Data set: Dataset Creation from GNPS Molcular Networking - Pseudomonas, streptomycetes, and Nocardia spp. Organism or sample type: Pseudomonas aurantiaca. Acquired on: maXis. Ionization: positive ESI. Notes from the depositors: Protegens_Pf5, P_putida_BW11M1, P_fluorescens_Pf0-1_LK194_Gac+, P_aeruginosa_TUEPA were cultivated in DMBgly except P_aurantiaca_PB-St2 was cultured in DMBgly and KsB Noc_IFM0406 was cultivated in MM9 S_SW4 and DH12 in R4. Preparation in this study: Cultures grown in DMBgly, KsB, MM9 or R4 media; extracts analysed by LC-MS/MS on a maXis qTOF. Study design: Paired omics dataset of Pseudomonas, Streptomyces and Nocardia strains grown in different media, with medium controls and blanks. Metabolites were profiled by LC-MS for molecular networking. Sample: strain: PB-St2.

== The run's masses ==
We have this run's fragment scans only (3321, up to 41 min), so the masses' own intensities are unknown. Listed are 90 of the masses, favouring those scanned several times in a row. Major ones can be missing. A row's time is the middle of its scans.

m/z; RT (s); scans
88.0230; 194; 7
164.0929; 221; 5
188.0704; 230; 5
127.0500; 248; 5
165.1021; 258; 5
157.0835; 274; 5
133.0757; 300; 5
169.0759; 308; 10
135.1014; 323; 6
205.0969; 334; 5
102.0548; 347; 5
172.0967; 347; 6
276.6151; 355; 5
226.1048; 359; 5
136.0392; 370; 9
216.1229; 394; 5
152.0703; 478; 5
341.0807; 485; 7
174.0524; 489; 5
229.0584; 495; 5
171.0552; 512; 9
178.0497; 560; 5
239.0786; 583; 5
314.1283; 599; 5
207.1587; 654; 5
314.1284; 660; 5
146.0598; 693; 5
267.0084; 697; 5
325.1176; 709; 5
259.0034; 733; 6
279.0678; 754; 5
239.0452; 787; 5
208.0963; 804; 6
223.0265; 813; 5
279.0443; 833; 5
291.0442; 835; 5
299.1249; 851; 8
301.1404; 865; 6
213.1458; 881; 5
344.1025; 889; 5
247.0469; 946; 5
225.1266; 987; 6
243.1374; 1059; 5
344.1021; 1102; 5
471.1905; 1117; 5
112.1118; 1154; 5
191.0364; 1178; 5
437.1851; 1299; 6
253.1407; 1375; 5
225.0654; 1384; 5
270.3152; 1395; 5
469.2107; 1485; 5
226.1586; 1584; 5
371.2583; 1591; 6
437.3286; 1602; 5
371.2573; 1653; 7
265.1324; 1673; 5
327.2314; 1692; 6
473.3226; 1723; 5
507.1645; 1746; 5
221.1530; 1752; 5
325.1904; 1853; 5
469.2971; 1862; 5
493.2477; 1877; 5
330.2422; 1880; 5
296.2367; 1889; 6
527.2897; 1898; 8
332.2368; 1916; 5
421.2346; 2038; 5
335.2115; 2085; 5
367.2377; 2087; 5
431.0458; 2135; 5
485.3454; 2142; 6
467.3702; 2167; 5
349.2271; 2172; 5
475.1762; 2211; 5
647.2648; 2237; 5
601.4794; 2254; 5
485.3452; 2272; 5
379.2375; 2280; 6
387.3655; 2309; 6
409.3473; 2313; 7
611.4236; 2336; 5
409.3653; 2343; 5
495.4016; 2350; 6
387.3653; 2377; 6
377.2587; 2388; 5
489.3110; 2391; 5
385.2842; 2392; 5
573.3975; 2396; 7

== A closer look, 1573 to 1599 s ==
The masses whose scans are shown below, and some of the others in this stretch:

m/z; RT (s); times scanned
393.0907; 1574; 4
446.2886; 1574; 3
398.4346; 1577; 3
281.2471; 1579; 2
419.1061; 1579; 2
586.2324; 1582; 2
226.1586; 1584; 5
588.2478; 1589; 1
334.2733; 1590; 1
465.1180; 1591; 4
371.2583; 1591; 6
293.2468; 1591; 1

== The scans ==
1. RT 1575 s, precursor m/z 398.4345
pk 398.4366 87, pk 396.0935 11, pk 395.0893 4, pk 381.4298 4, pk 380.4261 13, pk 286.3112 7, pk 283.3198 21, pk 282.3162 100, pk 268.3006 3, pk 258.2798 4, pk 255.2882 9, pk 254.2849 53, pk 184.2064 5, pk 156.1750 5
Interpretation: Tentatively decyl-hydroxy-dioctylazanium, CCCCCCCCCC[N+](O)(CCCCCCCC)CCCCCCCC or a related isomer (C26H56NO, [M]+).
Peak formulas, by exact mass: 156.1750: C10H22N+; 184.2064: C12H26N+; 254.2849: C17H36N+; 258.2798: C16H36NO+; 282.3162: C19H40N+; 286.3112: C18H40NO+; 380.4261: C26H54N+ loss of H2O; 398.4366: precursor

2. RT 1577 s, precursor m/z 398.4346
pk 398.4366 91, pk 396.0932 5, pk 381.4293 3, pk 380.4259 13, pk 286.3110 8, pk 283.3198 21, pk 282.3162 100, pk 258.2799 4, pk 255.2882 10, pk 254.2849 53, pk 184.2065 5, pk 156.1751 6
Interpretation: Tentatively decyl-hydroxy-dioctylazanium, CCCCCCCCCC[N+](O)(CCCCCCCC)CCCCCCCC or a related isomer (C26H56NO, [M]+).
Peak formulas, by exact mass: 156.1751: C10H22N+; 184.2065: C12H26N+; 254.2849: C17H36N+; 282.3162: C19H40N+; 286.3110: C18H40NO+; 380.4259: C26H54N+ loss of H2O; 398.4366: precursor

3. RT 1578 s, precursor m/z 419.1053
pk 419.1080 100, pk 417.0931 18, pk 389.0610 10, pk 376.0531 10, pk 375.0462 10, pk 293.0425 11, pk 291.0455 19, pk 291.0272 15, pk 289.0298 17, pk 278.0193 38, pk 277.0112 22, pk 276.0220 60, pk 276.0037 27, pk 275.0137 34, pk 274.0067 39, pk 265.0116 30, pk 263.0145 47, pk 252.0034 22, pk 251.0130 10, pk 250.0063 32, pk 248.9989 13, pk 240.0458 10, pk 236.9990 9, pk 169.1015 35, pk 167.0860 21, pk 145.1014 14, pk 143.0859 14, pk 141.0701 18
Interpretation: Reads as metal adduct ion.

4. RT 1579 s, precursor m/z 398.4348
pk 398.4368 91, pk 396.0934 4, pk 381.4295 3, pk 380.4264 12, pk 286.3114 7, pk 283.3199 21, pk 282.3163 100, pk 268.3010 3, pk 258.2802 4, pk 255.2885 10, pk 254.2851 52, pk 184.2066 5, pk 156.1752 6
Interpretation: Tentatively decyl-hydroxy-dioctylazanium, CCCCCCCCCC[N+](O)(CCCCCCCC)CCCCCCCC or a related isomer (C26H56NO, [M]+).
Peak formulas, by exact mass: 156.1752: C10H22N+; 184.2066: C12H26N+; 254.2851: C17H36N+; 282.3163: C19H40N+; 286.3114: C18H40NO+; 380.4264: C26H54N+ loss of H2O; 398.4368: precursor

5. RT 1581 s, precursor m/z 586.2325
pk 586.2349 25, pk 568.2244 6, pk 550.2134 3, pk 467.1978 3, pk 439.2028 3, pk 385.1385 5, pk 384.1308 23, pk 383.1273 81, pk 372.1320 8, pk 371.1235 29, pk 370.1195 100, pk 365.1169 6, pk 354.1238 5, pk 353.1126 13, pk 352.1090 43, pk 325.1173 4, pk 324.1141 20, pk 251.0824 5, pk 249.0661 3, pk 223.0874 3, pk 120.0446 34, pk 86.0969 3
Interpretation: No confident formula. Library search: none.

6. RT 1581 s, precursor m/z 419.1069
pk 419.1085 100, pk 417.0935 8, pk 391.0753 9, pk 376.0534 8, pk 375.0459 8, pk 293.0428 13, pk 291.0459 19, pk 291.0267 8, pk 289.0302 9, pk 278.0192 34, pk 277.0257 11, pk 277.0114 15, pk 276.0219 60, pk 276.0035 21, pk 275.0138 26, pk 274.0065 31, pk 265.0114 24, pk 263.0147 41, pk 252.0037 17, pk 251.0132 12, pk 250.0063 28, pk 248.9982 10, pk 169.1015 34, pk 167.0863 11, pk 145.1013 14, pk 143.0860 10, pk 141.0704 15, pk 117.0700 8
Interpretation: Reads as metal adduct ion.

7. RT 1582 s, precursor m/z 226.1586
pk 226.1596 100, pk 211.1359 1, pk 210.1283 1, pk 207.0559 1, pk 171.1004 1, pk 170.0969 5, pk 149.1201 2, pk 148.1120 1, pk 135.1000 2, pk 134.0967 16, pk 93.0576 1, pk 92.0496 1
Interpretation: Ion formula C16H20N+; adduct and structure open. Likely class: Benzene and substituted derivatives.
Peak formulas, by exact mass: 92.0496: C6H6N+; 134.0967: C9H12N+ loss of C7H8; 148.1120: C10H14N+ loss of C6H6; 149.1201: C10H15N+•; 170.0969: C12H12N+ loss of C4H8; 210.1283: C15H16N+ loss of CH4; 226.1596: precursor

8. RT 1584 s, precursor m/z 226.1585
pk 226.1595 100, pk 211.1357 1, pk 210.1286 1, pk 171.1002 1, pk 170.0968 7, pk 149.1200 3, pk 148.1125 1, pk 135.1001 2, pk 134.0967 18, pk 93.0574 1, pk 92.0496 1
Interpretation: Ion formula C16H20N+; adduct and structure open.
Peak formulas, by exact mass: 92.0496: C6H6N+; 134.0967: C9H12N+ loss of C7H8; 148.1125: C10H14N+ loss of C6H6; 149.1200: C10H15N+•; 170.0968: C12H12N+ loss of C4H8; 210.1286: C15H16N+ loss of CH4; 226.1595: precursor

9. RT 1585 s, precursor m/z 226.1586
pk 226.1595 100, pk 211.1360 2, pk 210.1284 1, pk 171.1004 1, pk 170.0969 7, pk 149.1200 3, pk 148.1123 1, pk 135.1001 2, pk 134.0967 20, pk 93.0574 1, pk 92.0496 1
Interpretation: Ion formula C16H20N+; adduct and structure open.
Peak formulas, by exact mass: 92.0496: C6H6N+; 134.0967: C9H12N+ loss of C7H8; 148.1123: C10H14N+ loss of C6H6; 149.1200: C10H15N+•; 170.0969: C12H12N+ loss of C4H8; 210.1284: C15H16N+ loss of CH4; 226.1595: precursor

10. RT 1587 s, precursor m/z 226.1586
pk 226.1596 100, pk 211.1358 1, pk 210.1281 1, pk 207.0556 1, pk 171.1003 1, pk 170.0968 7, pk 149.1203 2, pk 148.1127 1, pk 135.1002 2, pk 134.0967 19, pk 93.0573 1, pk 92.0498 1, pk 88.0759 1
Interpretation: Ion formula C16H20N+; adduct and structure open. Likely class: Benzene and substituted derivatives.
Peak formulas, by exact mass: 92.0498: C6H6N+; 134.0967: C9H12N+ loss of C7H8; 148.1127: C10H14N+ loss of C6H6; 149.1203: C10H15N+•; 170.0968: C12H12N+ loss of C4H8; 210.1281: C15H16N+ loss of CH4; 226.1596: precursor

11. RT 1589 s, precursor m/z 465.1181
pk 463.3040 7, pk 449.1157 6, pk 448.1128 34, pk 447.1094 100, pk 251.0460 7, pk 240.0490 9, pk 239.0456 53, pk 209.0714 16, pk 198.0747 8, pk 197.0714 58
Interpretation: Ion formula probably C26H17N4O5+.
Peak formulas, by exact mass: 197.0714: C12H9N2O+; 209.0714: C13H9N2O+; 239.0456: C13H7N2O3+; 447.1094: C26H15N4O4+ loss of H2O

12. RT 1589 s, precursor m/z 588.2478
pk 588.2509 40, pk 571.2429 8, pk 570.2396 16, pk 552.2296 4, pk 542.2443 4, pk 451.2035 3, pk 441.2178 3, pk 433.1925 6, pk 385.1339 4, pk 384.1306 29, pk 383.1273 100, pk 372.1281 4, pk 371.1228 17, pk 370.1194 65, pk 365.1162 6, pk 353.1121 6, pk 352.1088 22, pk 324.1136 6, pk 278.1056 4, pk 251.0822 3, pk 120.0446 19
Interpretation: Precursor loses H2O to 570.2396. Formula candidates: C27H42NO11S+, score 0.30. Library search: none.

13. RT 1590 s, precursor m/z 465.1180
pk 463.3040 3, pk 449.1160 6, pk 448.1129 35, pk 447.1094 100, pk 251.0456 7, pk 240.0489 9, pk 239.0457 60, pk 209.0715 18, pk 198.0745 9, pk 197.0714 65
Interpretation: Ion formula probably C26H17N4O5+.
Peak formulas, by exact mass: 197.0714: C12H9N2O+; 209.0715: C13H9N2O+; 239.0457: C13H7N2O3+; 447.1094: C26H15N4O4+ loss of H2O

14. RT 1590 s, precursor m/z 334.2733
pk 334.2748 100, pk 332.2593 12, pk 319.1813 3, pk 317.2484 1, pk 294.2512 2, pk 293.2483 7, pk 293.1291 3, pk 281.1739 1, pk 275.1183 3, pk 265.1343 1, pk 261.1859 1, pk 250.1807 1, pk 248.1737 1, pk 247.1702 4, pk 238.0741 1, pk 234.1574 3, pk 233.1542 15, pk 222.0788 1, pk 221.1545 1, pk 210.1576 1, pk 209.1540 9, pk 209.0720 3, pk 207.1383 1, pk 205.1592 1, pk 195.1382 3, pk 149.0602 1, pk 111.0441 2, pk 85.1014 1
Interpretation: Ion formula C21H36NO2+; adduct and structure open.
Peak formulas, by exact mass: 85.1014: C6H13+; 111.0441: C6H7O2+; 149.0602: C9H9O2+; 195.1382: C12H19O2+; 205.1592: C14H21O+; 207.1383: C13H19O2+; 209.1540: C13H21O2+; 221.1545: C14H21O2+; 233.1542: C15H21O2+; 247.1702: C16H23O2+ loss of C5H13N; 250.1807: C15H24NO2+ loss of C6H12; 261.1859: C17H25O2+ loss of C4H11N; 293.2483: C19H33O2+ loss of C2H3N; 317.2484: C21H33O2+ loss of NH3; 334.2748: precursor

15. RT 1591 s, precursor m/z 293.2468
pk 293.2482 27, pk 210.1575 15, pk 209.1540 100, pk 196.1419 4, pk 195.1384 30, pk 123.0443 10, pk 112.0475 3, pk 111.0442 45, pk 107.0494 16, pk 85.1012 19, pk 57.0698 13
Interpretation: Likely formula C19H32O2 ([M+H]+, ion C19H33O2+). Likely class: Phenols.
Peak formulas, by exact mass: 57.0698: C4H9+; 85.1012: C6H13+; 107.0494: C7H7O+; 111.0442: C6H7O2+; 123.0443: C7H7O2+; 195.1384: C12H19O2+ loss of C7H14; 209.1540: C13H21O2+ loss of C6H12; 293.2482: precursor

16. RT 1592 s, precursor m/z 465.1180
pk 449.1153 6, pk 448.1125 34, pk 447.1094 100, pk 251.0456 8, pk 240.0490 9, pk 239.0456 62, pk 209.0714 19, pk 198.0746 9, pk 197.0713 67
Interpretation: Ion formula probably C26H17N4O5+.
Peak formulas, by exact mass: 197.0713: C12H9N2O+; 209.0714: C13H9N2O+; 239.0456: C13H7N2O3+; 447.1094: C26H15N4O4+ loss of H2O

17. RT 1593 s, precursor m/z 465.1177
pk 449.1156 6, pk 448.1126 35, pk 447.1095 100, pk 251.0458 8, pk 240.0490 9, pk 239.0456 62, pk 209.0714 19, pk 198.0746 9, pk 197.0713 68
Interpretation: Ion formula probably C26H17N4O5+.
Peak formulas, by exact mass: 197.0713: C12H9N2O+; 209.0714: C13H9N2O+; 239.0456: C13H7N2O3+; 447.1095: C26H15N4O4+ loss of H2O

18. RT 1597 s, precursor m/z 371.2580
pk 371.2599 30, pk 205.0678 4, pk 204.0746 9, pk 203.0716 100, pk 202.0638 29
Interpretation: Formula candidates: C24H35O3+, score 0.65. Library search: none.

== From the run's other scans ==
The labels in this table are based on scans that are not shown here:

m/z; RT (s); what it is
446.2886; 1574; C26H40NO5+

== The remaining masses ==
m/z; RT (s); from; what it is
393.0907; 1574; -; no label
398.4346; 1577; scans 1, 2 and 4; tentatively decyl-hydroxy-dioctylazanium or an isomer, C26H56NO [M]+
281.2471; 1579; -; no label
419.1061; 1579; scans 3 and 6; probably a metal adduct ion
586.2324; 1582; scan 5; no label
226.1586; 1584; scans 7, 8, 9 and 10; C16H20N+
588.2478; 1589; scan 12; no label
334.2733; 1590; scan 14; C21H36NO2+
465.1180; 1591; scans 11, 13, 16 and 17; tentatively C26H17N4O5+
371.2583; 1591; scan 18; no label
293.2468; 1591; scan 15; probably C19H32O2 [M+H]+